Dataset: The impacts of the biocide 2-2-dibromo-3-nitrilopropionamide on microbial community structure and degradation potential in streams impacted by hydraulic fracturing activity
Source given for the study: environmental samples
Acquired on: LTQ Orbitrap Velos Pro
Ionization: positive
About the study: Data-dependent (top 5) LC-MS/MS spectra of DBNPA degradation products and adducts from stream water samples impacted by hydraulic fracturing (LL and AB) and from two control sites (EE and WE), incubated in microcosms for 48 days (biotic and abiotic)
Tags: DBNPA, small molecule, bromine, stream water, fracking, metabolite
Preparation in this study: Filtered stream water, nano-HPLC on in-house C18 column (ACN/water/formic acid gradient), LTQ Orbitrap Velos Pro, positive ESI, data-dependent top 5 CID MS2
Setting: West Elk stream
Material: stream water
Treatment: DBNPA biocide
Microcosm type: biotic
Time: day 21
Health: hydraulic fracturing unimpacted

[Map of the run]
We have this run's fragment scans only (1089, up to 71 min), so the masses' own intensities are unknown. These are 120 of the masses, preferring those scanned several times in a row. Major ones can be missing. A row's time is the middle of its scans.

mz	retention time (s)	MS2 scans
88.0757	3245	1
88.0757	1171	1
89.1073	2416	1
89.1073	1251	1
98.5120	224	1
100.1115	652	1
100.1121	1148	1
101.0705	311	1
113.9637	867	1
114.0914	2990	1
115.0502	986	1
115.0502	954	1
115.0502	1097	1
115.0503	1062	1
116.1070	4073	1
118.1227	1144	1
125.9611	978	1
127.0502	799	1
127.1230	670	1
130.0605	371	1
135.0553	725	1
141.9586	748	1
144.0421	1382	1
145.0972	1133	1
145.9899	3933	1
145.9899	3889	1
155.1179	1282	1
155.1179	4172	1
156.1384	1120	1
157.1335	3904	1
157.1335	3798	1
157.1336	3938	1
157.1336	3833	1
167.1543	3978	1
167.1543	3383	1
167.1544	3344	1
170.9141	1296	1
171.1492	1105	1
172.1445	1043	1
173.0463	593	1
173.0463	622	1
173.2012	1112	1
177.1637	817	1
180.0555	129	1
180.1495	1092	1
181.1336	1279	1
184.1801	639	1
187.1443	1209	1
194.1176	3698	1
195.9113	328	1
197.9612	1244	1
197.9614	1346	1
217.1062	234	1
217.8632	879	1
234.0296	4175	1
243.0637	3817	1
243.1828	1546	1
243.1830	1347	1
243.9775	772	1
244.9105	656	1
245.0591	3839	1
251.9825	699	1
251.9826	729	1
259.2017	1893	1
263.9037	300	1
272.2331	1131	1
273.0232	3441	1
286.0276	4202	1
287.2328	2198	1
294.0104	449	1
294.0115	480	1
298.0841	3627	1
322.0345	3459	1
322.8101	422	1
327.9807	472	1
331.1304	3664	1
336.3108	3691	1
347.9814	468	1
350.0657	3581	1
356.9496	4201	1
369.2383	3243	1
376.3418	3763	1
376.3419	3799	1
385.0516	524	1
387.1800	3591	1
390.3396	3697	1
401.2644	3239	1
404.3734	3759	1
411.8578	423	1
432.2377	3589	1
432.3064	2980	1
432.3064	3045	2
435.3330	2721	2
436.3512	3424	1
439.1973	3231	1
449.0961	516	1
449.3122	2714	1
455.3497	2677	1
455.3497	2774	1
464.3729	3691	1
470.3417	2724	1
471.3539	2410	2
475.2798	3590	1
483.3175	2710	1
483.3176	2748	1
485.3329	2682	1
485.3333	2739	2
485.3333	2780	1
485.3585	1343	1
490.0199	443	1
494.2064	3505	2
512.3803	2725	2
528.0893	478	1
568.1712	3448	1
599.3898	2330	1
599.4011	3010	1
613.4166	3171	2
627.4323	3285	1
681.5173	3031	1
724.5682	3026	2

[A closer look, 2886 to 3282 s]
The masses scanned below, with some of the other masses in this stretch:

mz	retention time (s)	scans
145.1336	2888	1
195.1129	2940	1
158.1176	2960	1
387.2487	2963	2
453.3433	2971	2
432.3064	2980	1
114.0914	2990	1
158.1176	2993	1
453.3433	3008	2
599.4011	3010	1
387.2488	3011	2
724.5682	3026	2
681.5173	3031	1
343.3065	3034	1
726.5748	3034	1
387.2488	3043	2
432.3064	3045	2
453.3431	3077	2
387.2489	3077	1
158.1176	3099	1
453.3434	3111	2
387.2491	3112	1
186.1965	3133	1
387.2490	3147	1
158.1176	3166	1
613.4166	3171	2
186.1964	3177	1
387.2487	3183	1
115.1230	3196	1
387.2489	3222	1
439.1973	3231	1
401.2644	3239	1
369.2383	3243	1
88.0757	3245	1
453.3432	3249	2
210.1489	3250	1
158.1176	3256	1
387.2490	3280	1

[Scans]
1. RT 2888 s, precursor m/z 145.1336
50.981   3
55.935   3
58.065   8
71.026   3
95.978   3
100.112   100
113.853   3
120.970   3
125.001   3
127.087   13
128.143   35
Neutral losses: CH3NO to 100.112. Fragment formulas: 100.112 C6H14N+, 58.065 C3H8N+. Tentatively Milacemide, CCCCCNCC(N)=O (C7H16N2O, [M+H]+). (p = 0.64). Class: Carboxylic acids and derivatives.
Ranked candidates for C7H16N2O [M+H]+:
Milacemide, CCCCCNCC(N)=O 0.64
2-(propylamino)butanamide, CCCNC(CC)C(N)=O 0.04
2-(butylamino)propanamide, CCCCNC(C)C(N)=O 0.03
not listed 0.29

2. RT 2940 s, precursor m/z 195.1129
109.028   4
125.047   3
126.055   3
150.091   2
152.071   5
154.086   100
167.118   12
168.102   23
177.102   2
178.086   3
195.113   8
Fragment formulas: 168.102 C9H14NO2+, 154.086 C8H12NO2+. Composition C10H15N2O2+; not identified further. (p = 0.99)

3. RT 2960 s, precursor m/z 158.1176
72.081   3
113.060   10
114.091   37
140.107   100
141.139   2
Fragments: 140.107 C8H14NO+, 114.091 C6H12NO+, 113.060 C6H9O2+. C8H16NO2+; most likely C8H15NO2 as [M+H]+. No structure assigned. (p = 0.89)

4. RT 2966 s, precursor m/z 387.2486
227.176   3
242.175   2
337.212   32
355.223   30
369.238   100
Peaks explained: 369.238 C19H33N2O5+, 355.223 C18H31N2O5+, 337.212 C18H29N2O4+. C19H35N2O6+; most likely C19H34N2O6 as [M+H]+. No structure assigned. (p = 0.99).
Ranked candidates for C19H34N2O6 [M+H]+:
COC(=O)CCCCC(=O)NCCCCCCNC(=O)CCCCC(=O)O (in silico) 0.14
not listed 0.86

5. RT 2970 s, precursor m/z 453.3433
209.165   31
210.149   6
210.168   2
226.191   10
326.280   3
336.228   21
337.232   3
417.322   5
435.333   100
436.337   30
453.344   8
Fragments: 435.333 C24H43N4O3+, 336.228 C18H30N3O3+, 209.165 C12H21N2O+. Composition C24H45N4O4+; not identified further. (p = 1.00) Class: Lactams.

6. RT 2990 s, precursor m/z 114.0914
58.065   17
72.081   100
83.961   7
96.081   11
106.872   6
Peaks explained: 96.081 C6H10N+, 72.081 C4H10N+, 58.065 C3H8N+. C6H12NO+; most likely C6H11NO as [M+H]+. No structure assigned. (p = 0.93).
Ranked candidates for C6H11NO [M+H]+:
N-acetylpyrrolidine, CC(=O)N1CCCC1 0.07
1-(2,2-dimethylaziridin-1-yl)ethanone, CC(=O)N1CC1(C)C 0.06
N-cyclopropyl-N-methylacetamide, CC(=O)N(C)C1CC1 0.05
N-but-1-en-2-ylacetamide, C=C(CC)NC(C)=O 0.03
not listed 0.79

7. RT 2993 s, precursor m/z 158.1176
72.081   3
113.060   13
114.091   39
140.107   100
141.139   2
Peaks explained: 140.107 C8H14NO+, 114.091 C6H12NO+. C8H16NO2+; most likely C8H15NO2 as [M+H]+. No structure assigned. (p = 0.89)

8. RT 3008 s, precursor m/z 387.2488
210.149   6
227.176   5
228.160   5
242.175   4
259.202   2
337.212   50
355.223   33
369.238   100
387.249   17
Assigned ions: 369.238 C19H33N2O5+, 337.212 C18H29N2O4+. C19H35N2O6+; most likely C19H34N2O6 as [M+H]+. No structure assigned. (p = 0.99).
Ranked candidates for C19H34N2O6 [M+H]+:
COC(=O)CCCCC(=O)NCCCCCCNC(=O)CCCCC(=O)O (in silico) 0.14
not listed 0.86

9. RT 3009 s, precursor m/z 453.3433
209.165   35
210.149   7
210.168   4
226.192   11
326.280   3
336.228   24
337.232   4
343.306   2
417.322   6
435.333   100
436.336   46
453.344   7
Fragments: 435.333 C24H43N4O3+, 336.228 C18H30N3O3+, 209.165 C12H21N2O+. Composition C24H45N4O4+; not identified further. (p = 1.00) Class: Lactams.

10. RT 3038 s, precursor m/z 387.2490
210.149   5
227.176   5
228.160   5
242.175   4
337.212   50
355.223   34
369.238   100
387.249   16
Assigned product ions: 369.238 C19H33N2O5+, 355.223 C18H31N2O5+, 337.212 C18H29N2O4+, 210.149 C12H20NO2+. C19H35N2O6+; most likely C19H34N2O6 as [M+H]+. No structure assigned. (p = 0.99).
Ranked candidates for C19H34N2O6 [M+H]+:
COC(=O)CCCCC(=O)NCCCCCCNC(=O)CCCCC(=O)O (in silico) 0.14
not listed 0.86

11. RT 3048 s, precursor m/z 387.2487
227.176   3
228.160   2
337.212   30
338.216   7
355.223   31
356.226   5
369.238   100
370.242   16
Fragment formulas: 369.238 C19H33N2O5+, 355.223 C18H31N2O5+. C19H35N2O6+; most likely C19H34N2O6 as [M+H]+. No structure assigned. (p = 0.99).
Ranked candidates for C19H34N2O6 [M+H]+:
COC(=O)CCCCC(=O)NCCCCCCNC(=O)CCCCC(=O)O (in silico) 0.14
not listed 0.86

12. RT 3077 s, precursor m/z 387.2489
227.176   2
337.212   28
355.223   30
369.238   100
Fragment formulas: 369.238 C19H33N2O5+, 355.223 C18H31N2O5+, 337.212 C18H29N2O4+. C19H35N2O6+; most likely C19H34N2O6 as [M+H]+. No structure assigned. (p = 0.99).
Ranked candidates for C19H34N2O6 [M+H]+:
COC(=O)CCCCC(=O)NCCCCCCNC(=O)CCCCC(=O)O (in silico) 0.14
not listed 0.86

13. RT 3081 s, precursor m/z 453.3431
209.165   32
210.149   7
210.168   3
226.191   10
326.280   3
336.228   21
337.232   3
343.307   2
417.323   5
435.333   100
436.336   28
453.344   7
Fragment formulas: 435.333 C24H43N4O3+, 209.165 C12H21N2O+. Composition C24H45N4O4+; not identified further. (p = 1.00) Class: Lactams.

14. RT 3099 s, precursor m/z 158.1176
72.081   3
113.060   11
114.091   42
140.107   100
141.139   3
Fragment formulas: 140.107 C8H14NO+, 114.091 C6H12NO+, 113.060 C6H9O2+. C8H16NO2+; most likely C8H15NO2 as [M+H]+. No structure assigned. (p = 0.89)

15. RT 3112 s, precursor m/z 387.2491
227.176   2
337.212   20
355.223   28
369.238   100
Assigned ions: 369.238 C19H33N2O5+, 355.223 C18H31N2O5+, 337.212 C18H29N2O4+. C19H35N2O6+; most likely C19H34N2O6 as [M+H]+. No structure assigned. (p = 0.99).
Ranked candidates for C19H34N2O6 [M+H]+:
COC(=O)CCCCC(=O)NCCCCCCNC(=O)CCCCC(=O)O (in silico) 0.14
not listed 0.86

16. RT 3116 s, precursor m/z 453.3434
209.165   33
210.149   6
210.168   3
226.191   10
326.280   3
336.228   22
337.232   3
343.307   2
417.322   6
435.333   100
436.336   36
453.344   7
Composition C24H45N4O4+; not identified further. (p = 1.00) Class: Lactams.

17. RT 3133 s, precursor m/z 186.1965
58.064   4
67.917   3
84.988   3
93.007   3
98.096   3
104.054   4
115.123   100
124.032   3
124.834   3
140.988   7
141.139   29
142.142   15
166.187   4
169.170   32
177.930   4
C10H24N3+; most likely C10H23N3 as [M+H]+. No structure assigned. (p = 0.94)

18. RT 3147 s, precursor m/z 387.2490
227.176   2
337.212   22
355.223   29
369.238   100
Assigned product ions: 369.238 C19H33N2O5+, 355.223 C18H31N2O5+, 337.212 C18H29N2O4+. C19H35N2O6+; most likely C19H34N2O6 as [M+H]+. No structure assigned. (p = 0.99).
Ranked candidates for C19H34N2O6 [M+H]+:
COC(=O)CCCCC(=O)NCCCCCCNC(=O)CCCCC(=O)O (in silico) 0.14
not listed 0.86

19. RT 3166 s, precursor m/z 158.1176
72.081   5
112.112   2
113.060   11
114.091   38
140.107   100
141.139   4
C8H16NO2+; most likely C8H15NO2 as [M+H]+. No structure assigned. (p = 0.89)

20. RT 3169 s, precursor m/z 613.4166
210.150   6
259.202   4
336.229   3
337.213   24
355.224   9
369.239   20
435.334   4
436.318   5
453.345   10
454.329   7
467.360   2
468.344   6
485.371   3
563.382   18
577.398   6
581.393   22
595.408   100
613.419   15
Assigned product ions: 595.408 C31H55N4O7+, 581.393 C30H53N4O7+, 337.213 C18H29N2O4+. C31H57N4O8+; most likely C31H56N4O8 as [M+H]+. No structure assigned. (p = 0.97). Class: Fatty Acyls.
Ranked candidates for C31H56N4O8 [M+H]+:
COC(=O)CCCCC(=O)NCCCCCCNC(=O)CCCCC(=O)NCCCCCCNC(=O)CCCCC(=O)O (in silico) 0.16
not listed 0.84

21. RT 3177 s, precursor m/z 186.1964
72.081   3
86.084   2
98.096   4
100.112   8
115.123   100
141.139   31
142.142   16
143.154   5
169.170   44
Assigned product ions: 169.170 C10H21N2+, 141.139 C8H17N2+, 115.123 C6H15N2+. C10H24N3+; most likely C10H23N3 as [M+H]+. No structure assigned. (p = 0.96)

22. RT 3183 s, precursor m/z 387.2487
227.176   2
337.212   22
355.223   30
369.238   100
Fragments: 369.238 C19H33N2O5+, 355.223 C18H31N2O5+, 337.212 C18H29N2O4+. C19H35N2O6+; most likely C19H34N2O6 as [M+H]+. No structure assigned. (p = 0.99).
Ranked candidates for C19H34N2O6 [M+H]+:
COC(=O)CCCCC(=O)NCCCCCCNC(=O)CCCCC(=O)O (in silico) 0.14
not listed 0.86

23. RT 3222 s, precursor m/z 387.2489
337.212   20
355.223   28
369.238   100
Fragment formulas: 369.238 C19H33N2O5+, 355.223 C18H31N2O5+, 337.212 C18H29N2O4+. C19H35N2O6+; most likely C19H34N2O6 as [M+H]+. No structure assigned. (p = 0.99).
Ranked candidates for C19H34N2O6 [M+H]+:
COC(=O)CCCCC(=O)NCCCCCCNC(=O)CCCCC(=O)O (in silico) 0.14
not listed 0.86

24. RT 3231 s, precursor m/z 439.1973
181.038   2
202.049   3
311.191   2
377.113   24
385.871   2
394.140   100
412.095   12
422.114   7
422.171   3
Composition C23H27N4O5+; not identified further. (p = 0.91)

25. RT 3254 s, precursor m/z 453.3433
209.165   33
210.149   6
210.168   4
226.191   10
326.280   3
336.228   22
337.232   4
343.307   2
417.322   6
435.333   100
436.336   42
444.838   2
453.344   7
Peaks explained: 435.333 C24H43N4O3+, 209.165 C12H21N2O+. Composition C24H45N4O4+; not identified further. (p = 1.00) Class: Lactams.

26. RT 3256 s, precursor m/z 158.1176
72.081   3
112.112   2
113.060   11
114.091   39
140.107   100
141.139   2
Assigned ions: 140.107 C8H14NO+, 114.091 C6H12NO+, 113.060 C6H9O2+. C8H16NO2+; most likely C8H15NO2 as [M+H]+. No structure assigned. (p = 0.89)

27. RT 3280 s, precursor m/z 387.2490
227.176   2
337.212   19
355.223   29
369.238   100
Assigned product ions: 369.238 C19H33N2O5+, 355.223 C18H31N2O5+, 337.212 C18H29N2O4+. C19H35N2O6+; most likely C19H34N2O6 as [M+H]+. No structure assigned. (p = 0.99).
Ranked candidates for C19H34N2O6 [M+H]+:
COC(=O)CCCCC(=O)NCCCCCCNC(=O)CCCCC(=O)O (in silico) 0.14
not listed 0.86

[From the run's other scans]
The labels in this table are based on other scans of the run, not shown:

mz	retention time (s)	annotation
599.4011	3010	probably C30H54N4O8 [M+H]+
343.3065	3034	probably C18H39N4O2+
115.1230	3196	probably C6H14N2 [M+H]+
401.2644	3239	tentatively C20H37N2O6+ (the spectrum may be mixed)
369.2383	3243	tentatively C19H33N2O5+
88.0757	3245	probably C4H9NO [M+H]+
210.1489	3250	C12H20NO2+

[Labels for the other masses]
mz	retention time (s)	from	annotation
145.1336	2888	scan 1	tentatively Milacemide, C7H16N2O [M+H]+
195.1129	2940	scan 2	C10H15N2O2+
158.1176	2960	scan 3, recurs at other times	probably C8H15NO2 [M+H]+ (perhaps background, or a peak's tail)
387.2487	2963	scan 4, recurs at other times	probably C19H34N2O6 [M+H]+ (perhaps background, or a peak's tail)
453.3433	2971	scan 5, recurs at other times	C24H45N4O4+ (perhaps background, or a peak's tail)
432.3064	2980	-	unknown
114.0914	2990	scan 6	probably C6H11NO [M+H]+
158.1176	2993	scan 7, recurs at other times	probably C8H15NO2 [M+H]+ (perhaps background, or a peak's tail)
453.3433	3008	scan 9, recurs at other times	C24H45N4O4+ (perhaps background, or a peak's tail)
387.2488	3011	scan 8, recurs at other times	probably C19H34N2O6 [M+H]+ (perhaps background, or a peak's tail)
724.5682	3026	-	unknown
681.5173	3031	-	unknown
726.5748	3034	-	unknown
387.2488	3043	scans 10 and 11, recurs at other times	probably C19H34N2O6 [M+H]+ (perhaps background, or a peak's tail)
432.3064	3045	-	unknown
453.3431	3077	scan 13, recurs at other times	C24H45N4O4+ (perhaps background, or a peak's tail)
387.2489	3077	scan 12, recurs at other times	probably C19H34N2O6 [M+H]+ (perhaps background, or a peak's tail)
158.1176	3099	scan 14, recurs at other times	probably C8H15NO2 [M+H]+ (perhaps background, or a peak's tail)
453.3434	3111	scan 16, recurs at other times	C24H45N4O4+ (perhaps background, or a peak's tail)
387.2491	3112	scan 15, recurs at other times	probably C19H34N2O6 [M+H]+ (perhaps background, or a peak's tail)
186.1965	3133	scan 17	probably C10H23N3 [M+H]+
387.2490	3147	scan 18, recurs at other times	probably C19H34N2O6 [M+H]+ (perhaps background, or a peak's tail)
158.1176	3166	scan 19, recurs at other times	probably C8H15NO2 [M+H]+ (perhaps background, or a peak's tail)
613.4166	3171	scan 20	probably C31H56N4O8 [M+H]+
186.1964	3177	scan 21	probably C10H23N3 [M+H]+
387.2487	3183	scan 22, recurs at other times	probably C19H34N2O6 [M+H]+ (perhaps background, or a peak's tail)
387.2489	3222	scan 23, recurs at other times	probably C19H34N2O6 [M+H]+ (perhaps background, or a peak's tail)
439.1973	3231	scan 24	C23H27N4O5+
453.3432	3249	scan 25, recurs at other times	C24H45N4O4+ (perhaps background, or a peak's tail)
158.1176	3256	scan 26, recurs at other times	probably C8H15NO2 [M+H]+ (perhaps background, or a peak's tail)
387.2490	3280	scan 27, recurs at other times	probably C19H34N2O6 [M+H]+ (perhaps background, or a peak's tail)